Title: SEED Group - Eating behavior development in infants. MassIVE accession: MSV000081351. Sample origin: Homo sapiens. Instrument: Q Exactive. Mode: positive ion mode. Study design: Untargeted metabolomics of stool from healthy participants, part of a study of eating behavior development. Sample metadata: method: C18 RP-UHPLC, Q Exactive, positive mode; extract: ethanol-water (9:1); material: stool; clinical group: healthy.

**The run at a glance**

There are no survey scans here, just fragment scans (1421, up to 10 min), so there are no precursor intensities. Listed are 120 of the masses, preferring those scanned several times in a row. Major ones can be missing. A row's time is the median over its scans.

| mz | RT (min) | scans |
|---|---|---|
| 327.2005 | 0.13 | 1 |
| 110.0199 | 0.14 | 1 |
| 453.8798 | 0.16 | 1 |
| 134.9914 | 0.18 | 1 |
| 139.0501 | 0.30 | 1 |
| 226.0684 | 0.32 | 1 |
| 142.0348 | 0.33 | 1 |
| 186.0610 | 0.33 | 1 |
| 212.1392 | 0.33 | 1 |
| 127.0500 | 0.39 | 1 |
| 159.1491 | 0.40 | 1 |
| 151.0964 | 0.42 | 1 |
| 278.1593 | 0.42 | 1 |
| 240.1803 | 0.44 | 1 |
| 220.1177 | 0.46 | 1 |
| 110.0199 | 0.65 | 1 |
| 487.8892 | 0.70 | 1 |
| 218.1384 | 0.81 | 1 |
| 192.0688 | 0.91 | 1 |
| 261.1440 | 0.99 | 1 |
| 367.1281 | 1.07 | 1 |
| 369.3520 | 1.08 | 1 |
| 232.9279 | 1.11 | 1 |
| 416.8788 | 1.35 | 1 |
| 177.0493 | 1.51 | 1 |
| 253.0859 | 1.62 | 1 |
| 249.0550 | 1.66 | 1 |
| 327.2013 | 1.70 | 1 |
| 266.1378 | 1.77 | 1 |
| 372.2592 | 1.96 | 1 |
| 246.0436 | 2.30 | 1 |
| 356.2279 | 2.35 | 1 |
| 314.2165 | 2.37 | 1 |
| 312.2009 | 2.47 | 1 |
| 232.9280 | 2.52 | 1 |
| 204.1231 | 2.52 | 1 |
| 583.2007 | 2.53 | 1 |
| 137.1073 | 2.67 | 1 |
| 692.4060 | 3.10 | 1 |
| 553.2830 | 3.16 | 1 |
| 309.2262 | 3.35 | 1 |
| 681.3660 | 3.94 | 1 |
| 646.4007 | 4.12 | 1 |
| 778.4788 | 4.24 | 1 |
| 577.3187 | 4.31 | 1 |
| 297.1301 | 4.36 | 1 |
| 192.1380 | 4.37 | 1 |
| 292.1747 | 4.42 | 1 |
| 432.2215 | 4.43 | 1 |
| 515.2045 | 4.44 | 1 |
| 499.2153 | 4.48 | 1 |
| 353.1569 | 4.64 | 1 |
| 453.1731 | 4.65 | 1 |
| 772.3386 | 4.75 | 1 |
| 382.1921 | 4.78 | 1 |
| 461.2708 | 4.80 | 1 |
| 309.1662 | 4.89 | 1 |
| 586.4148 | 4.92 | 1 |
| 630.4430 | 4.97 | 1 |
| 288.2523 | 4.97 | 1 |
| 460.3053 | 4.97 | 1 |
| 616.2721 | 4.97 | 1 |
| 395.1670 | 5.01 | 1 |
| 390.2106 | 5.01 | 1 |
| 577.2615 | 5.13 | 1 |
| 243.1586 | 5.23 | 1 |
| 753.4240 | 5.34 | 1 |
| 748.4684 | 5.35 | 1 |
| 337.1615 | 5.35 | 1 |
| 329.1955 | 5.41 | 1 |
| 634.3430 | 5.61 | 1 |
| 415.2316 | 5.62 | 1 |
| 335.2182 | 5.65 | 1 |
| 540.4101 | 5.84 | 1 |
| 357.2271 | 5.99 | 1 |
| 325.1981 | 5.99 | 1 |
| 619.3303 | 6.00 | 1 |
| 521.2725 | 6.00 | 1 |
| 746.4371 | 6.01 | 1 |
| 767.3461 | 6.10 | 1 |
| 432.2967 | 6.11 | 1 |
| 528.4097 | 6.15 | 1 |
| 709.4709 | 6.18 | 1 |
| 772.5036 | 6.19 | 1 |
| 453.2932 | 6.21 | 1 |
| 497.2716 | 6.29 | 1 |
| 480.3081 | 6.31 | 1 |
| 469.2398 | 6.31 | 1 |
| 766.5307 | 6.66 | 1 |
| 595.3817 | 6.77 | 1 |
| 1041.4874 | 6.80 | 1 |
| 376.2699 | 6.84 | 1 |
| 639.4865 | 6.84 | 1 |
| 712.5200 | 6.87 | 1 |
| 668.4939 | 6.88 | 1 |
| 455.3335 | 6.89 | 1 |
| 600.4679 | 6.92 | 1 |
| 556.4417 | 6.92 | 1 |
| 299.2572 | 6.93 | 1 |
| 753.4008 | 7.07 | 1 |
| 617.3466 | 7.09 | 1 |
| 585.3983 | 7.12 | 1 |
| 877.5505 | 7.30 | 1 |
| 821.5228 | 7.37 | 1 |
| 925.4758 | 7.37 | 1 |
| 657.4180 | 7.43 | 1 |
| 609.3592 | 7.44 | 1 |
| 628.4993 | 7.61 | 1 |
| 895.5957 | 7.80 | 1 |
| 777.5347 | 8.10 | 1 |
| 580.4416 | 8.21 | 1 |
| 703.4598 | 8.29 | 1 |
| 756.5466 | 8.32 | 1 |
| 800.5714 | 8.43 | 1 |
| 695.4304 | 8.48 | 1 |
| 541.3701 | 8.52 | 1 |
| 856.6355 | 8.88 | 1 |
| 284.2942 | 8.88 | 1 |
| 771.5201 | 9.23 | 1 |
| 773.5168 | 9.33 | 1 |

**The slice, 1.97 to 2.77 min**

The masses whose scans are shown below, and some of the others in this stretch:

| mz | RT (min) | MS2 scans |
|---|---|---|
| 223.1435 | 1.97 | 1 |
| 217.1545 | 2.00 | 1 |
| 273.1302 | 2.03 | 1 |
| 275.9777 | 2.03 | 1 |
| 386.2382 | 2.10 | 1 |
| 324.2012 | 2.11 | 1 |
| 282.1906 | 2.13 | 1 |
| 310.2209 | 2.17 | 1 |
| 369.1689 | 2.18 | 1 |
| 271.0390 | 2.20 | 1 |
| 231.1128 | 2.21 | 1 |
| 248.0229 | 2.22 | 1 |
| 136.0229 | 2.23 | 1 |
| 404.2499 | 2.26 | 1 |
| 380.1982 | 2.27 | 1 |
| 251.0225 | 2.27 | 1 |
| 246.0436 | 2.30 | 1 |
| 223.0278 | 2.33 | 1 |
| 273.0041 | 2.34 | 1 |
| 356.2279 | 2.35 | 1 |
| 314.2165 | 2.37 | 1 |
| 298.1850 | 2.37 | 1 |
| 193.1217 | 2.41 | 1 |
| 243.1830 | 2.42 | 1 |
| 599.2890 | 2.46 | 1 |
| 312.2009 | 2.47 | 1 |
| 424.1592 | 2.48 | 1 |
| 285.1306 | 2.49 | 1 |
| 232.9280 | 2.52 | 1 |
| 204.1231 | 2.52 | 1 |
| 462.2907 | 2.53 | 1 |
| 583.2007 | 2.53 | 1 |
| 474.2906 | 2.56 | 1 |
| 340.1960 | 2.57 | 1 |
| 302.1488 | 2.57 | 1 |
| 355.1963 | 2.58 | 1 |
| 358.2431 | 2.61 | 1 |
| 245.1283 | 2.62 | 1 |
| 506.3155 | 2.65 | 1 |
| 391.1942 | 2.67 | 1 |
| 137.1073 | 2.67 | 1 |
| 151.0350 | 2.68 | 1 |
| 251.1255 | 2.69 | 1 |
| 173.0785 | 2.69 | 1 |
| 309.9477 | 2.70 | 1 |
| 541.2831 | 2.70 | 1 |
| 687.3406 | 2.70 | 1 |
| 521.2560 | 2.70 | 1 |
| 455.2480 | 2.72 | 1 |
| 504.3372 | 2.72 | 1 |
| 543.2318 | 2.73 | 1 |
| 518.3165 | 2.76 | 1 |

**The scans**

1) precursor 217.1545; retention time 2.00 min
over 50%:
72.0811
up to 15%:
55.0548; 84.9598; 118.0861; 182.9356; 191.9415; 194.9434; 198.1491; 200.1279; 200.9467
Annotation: Ion C10H21N2O3+, likely [M+H]+ of C10H20N2O3; structure open. Likely class: Carboxylic acids and derivatives.
Peak formulas, by exact mass:
  55.0548 C4H7+ loss of C6H14N2O3
  72.0811 C4H10N+ loss of C6H11NO3
  118.0861 C5H12NO2+ loss of C5H9NO
  200.1279 C10H18NO3+ loss of NH3

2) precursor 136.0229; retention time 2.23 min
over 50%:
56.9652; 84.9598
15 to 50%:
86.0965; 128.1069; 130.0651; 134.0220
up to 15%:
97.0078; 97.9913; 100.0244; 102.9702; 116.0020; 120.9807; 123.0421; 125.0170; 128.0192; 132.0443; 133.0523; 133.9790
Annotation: No confident formula. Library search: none.

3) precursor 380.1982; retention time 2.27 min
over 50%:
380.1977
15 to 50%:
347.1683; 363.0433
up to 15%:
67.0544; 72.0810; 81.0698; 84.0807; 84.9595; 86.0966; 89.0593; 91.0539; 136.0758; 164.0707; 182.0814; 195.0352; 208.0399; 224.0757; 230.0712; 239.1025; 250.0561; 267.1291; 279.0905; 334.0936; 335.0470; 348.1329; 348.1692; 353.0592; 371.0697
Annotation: Low-mass fragments fit 136.0758 C8H10NO+, 84.0807 C5H10N+, 81.0698 C6H9+. No confident formula. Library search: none.

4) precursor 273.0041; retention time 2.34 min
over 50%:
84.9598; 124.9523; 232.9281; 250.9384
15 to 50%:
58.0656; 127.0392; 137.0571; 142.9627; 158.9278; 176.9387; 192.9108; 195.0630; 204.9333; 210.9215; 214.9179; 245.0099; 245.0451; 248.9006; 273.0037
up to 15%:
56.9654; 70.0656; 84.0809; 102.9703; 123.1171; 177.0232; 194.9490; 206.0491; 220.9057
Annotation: Reads as inorganic or metal-containing ion.

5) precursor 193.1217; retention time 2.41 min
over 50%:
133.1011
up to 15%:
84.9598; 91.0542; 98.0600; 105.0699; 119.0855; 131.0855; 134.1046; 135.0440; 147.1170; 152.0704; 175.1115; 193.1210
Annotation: The ion is C12H17O2+.
Peak formulas, by exact mass:
  91.0542 C7H7+ loss of C5H10O2
  105.0699 C8H9+ loss of C4H8O2
  131.0855 C10H11+ loss of C2H6O2
  135.0440 C8H7O2+ loss of C4H10
  147.1170 C11H15+ loss of CH2O2
  175.1115 C12H15O+ loss of H2O
  193.1210 C12H17O2+ (precursor)
Ranked candidates for C12H16O2 [M+H]+:
  CC(=O)OC1CC2CC1C1CC=CC21: 21%
  C=C(C)C1C=CC2(C)OC(=O)CC2C1: 6%
  something else: 73%

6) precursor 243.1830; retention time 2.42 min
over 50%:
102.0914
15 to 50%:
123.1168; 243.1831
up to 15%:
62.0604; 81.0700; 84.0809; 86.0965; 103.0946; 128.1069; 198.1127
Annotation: Low-mass fragments fit 123.1168 C9H15+, 102.0914 C5H12NO+, 86.0965 C5H12N+, 84.0809 C5H10N+, 81.0700 C6H9+, 62.0604 C2H8NO+. No confident formula. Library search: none.

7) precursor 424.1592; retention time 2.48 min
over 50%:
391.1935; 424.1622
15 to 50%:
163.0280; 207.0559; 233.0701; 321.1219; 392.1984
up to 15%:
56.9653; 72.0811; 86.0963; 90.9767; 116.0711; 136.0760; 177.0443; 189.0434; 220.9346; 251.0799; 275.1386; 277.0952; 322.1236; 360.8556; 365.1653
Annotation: Low-mass fragments fit 136.0760 C8H10NO+, 72.0811 C4H10N+. No confident formula. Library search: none.

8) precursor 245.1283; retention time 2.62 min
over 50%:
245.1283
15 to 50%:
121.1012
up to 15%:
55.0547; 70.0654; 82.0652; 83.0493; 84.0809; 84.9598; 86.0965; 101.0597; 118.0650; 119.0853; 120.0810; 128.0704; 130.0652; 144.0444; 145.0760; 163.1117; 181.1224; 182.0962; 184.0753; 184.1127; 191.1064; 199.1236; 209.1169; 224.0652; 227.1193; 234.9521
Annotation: The ion is C14H17N2O2+.
Peak formulas, by exact mass:
  55.0547 C4H7+ loss of C10H10N2O2
  70.0654 C4H8N+ loss of C10H9NO2
  82.0652 C5H8N+ loss of C9H9NO2
  83.0493 C5H7O+ loss of C9H10N2O
  84.0809 C5H10N+ loss of C9H7NO2
  86.0965 C5H12N+ loss of C9H5NO2
  101.0597 C5H9O2+ loss of C9H8N2
  118.0650 C8H8N+ loss of C6H9NO2
  119.0853 C9H11+ loss of C5H6N2O2
  120.0810 C8H10N+ loss of C6H7NO2
  121.1012 C9H13+ loss of C5H4N2O2
  128.0704 C6H10NO2+ loss of C8H7N
  130.0652 C9H8N+ loss of C5H9NO2
  144.0444 C9H6NO+ loss of C5H11NO
  145.0760 C9H9N2+ loss of C5H8O2
  163.1117 C11H15O+ loss of C3H2N2O
  182.0962 C13H12N+ loss of CH5NO2
  184.0753 C12H10NO+ loss of C2H7NO
  184.1127 C13H14N+ loss of CH3NO2
  191.1064 C12H15O2+ loss of C2H2N2
  199.1236 C13H15N2+ loss of CH2O2
  245.1283 C14H17N2O2+ (precursor)

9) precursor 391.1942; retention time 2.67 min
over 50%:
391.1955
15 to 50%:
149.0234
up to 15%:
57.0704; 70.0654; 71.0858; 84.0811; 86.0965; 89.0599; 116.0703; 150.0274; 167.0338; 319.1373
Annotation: Ion C16H32NaO9+, likely [M+Na]+ of C16H32O9; structure open. This ion alone may not settle the call.
Peak formulas, by exact mass:
  57.0704 C4H9+
  71.0858 C5H11+
  149.0234 C8H5O3+
  167.0338 C8H7O4+
  391.1955 C16H32NaO9+ (precursor)

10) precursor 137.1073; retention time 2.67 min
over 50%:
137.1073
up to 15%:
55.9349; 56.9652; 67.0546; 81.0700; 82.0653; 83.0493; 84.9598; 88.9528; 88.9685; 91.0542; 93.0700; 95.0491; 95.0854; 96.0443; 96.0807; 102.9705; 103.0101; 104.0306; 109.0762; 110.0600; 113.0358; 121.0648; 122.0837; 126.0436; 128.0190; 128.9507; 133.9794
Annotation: The ion is C8H13N2+. This scan alone may not settle the call.

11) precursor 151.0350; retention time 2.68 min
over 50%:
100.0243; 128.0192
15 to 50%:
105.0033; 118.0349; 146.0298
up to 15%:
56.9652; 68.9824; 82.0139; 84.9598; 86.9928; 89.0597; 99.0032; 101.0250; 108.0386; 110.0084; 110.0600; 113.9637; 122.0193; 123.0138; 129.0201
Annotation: Probably not a sample metabolite as such: magnesium adduct ion, MgC5H7N2O2+. This scan alone may not settle the call.

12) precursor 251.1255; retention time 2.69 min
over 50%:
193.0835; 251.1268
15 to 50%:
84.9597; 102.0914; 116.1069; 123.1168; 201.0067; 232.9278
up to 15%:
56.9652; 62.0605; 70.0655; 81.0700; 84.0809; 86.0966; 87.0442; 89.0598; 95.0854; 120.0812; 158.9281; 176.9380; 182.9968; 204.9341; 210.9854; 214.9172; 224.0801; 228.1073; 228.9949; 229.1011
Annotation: Low-mass fragments fit 123.1168 C9H15+, 120.0812 C8H10N+, 116.1069 C6H14NO+, 102.0914 C5H12NO+, 95.0854 C7H11+, 89.0598 C4H9O2+, 87.0442 C4H7O2+, 86.0966 C5H12N+, 84.0809 C5H10N+, 81.0700 C6H9+, 70.0655 C4H8N+, 62.0605 C2H8NO+. No confident formula. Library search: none.

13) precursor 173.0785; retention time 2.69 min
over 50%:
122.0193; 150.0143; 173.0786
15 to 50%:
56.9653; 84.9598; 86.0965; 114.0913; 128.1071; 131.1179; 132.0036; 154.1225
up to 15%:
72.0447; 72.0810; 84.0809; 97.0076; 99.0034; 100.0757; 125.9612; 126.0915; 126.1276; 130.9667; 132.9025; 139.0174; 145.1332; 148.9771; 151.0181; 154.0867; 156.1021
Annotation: Low-mass fragments fit 100.0757 C5H10NO+. No confident formula. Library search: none.

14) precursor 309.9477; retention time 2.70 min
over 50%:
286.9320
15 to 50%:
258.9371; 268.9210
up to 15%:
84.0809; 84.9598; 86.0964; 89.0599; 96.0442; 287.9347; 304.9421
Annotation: Reads as inorganic or metal-containing ion.

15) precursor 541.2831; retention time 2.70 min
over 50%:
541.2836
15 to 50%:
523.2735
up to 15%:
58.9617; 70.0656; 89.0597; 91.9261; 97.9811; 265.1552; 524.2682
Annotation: Ion C22H46NaO13+, likely [M+Na]+ of C22H46O13; structure open. This scan alone may not settle the call.
Peak formulas, by exact mass:
  89.0597 C4H9O2+
  523.2735 C22H44NaO12+ loss of H2O
  541.2836 C22H46NaO13+ (precursor)
Ranked candidates for C22H46O13 [M+Na]+:
  OCCOCCOCCOCCOCCOCCOCCOCCOCCOCCOCC(O)O (in silico): 7%
  OCCOCCOCCOCCOCCOCCOCCOCCOCCOCCOCCOO (in silico): 5%
  something else: 88%

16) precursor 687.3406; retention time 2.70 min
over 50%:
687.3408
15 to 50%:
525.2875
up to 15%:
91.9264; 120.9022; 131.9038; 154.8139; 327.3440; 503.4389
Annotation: Ion C28H56NaO17+, likely [M+Na]+ of C28H56O17; structure open. This scan alone may not settle the call.
Peak formulas, by exact mass:
  525.2875 C22H46NaO12+ loss of C6H10O5
  687.3408 C28H56NaO17+ (precursor)
Ranked candidates for C28H56O17 [M+Na]+:
  OCCOCCOCCOCCOCCOCCOCCOCCOCCOCCOCCOC1OC(CO)C(O)C(O)C1O (in silico): 13%
  something else: 87%

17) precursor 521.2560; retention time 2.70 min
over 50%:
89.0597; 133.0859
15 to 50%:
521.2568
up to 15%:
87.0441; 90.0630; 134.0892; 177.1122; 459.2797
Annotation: Ion C22H42NaO12+, likely [M+Na]+ of C22H42O12; structure open. This ion alone may not settle the call.
Peak formulas, by exact mass:
  87.0441 C4H7O2+
  89.0597 C4H9O2+
  177.1122 C8H17O4+
  521.2568 C22H42NaO12+ (precursor)

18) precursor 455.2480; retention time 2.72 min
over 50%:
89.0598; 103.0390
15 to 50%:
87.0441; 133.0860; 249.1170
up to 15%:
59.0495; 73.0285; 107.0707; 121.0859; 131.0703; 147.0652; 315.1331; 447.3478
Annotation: The ion is C20H39O11+.
Peak formulas, by exact mass:
  59.0495 C3H7O+
  87.0441 C4H7O2+
  89.0598 C4H9O2+
  103.0390 C4H7O3+
  131.0703 C6H11O3+
  147.0652 C6H11O4+
Ranked candidates for C20H38O11 [M+H]+:
  O=C1COCCOCCOCCOCCOCCOCCOCCOCCOCCO1 (in silico): 13%
  COC(=O)CCOCCOCCOCCOCCOCCOCCOCCC(=O)OC: 9%
  something else: 78%

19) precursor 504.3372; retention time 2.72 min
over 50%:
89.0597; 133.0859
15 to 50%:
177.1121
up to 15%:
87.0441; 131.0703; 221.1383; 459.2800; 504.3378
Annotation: Tentatively CCOCCOCCOCCOCCOCCOCCOCCOCCOCCOCCO (C22H46O11, [M+NH4]+). Likely class: Organooxygen compounds.
Peak formulas, by exact mass:
  87.0441 C4H7O2+
  89.0597 C4H9O2+
  177.1121 C8H17O4+
  459.2800 C20H43O11+ loss of C2H7N
  504.3378 C22H50NO11+ (precursor)
Ranked candidates for C22H46O11 [M+NH4]+:
  CCOCCOCCOCCOCCOCCOCCOCCOCCOCCOCCO: 64%
  OCCOCCOCCOCCOCCCCOCCOCCOCCOCCOCCO: 3%
  something else: 33%

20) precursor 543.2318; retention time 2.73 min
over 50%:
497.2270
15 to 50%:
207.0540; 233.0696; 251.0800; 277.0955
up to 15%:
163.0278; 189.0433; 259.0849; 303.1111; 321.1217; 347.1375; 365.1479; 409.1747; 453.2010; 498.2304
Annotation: Ion formula probably C26H36N2NaO9+. This ion alone may not settle the call.
Peak formulas, by exact mass:
  259.0849 C15H12N2NaO+
  277.0955 C15H14N2NaO2+
  303.1111 C17H16N2NaO2+
  321.1217 C17H18N2NaO3+
  365.1479 C19H22N2NaO4+ loss of C7H14O5
  453.2010 C25H29N2O6+
  497.2270 C25H34N2NaO7+ loss of CH2O2

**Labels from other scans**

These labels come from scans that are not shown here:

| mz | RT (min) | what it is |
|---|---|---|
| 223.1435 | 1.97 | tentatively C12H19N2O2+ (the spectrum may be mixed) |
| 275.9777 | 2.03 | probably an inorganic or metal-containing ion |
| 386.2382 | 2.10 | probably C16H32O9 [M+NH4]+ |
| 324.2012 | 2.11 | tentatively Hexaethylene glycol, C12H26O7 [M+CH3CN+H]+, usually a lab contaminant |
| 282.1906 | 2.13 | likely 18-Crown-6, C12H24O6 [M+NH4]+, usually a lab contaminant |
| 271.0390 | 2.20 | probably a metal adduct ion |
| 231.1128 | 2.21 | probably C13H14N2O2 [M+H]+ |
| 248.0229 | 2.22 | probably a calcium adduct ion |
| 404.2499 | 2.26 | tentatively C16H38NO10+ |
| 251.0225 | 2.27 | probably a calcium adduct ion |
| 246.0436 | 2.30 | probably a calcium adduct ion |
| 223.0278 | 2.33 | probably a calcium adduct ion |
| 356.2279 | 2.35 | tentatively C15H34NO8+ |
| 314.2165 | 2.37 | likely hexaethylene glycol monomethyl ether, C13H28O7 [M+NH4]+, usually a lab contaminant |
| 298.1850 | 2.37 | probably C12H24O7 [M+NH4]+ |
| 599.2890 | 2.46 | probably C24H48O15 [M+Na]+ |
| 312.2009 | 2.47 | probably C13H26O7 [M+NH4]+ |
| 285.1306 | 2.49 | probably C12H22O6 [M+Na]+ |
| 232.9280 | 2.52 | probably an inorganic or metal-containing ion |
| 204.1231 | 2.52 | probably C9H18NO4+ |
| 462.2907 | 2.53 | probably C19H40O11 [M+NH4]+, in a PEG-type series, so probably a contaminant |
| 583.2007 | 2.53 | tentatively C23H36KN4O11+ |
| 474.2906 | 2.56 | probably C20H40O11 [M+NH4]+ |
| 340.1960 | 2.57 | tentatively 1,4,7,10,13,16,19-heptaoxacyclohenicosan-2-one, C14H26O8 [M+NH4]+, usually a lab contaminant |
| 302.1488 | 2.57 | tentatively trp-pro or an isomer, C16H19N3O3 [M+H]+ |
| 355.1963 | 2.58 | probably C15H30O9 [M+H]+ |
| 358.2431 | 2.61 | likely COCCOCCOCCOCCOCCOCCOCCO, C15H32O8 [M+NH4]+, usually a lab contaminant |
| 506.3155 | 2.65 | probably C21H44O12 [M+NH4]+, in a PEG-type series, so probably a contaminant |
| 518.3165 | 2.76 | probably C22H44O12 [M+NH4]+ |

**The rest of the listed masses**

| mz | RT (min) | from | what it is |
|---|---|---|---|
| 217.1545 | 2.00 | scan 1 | probably C10H20N2O3 [M+H]+ |
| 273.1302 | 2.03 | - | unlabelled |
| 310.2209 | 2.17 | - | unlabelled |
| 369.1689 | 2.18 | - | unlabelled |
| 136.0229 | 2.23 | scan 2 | unlabelled |
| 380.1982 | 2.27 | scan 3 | unlabelled |
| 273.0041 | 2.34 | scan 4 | probably an inorganic or metal-containing ion |
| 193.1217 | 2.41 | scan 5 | C12H17O2+ |
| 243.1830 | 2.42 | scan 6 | unlabelled |
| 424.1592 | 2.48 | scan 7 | unlabelled |
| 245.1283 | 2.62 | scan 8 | C14H17N2O2+ |
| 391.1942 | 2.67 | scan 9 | probably C16H32O9 [M+Na]+ |
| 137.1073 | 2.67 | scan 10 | probably C8H13N2+ |
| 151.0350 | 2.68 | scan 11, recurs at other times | probably a magnesium adduct ion (perhaps background, or a peak's tail) |
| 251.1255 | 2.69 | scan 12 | unlabelled |
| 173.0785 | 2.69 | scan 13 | unlabelled |
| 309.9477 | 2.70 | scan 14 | probably an inorganic or metal-containing ion |
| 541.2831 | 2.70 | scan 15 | probably C22H46O13 [M+Na]+ |
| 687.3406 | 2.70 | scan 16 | probably C28H56O17 [M+Na]+ |
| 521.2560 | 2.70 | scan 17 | probably C22H42O12 [M+Na]+ |
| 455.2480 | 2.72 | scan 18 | C20H39O11+ |
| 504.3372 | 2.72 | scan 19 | tentatively CCOCCOCCOCCOCCOCCOCCOCCOCCOCCOCCO, C22H46O11 [M+NH4]+, usually a lab contaminant |
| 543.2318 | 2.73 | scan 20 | tentatively C26H36N2NaO9+ |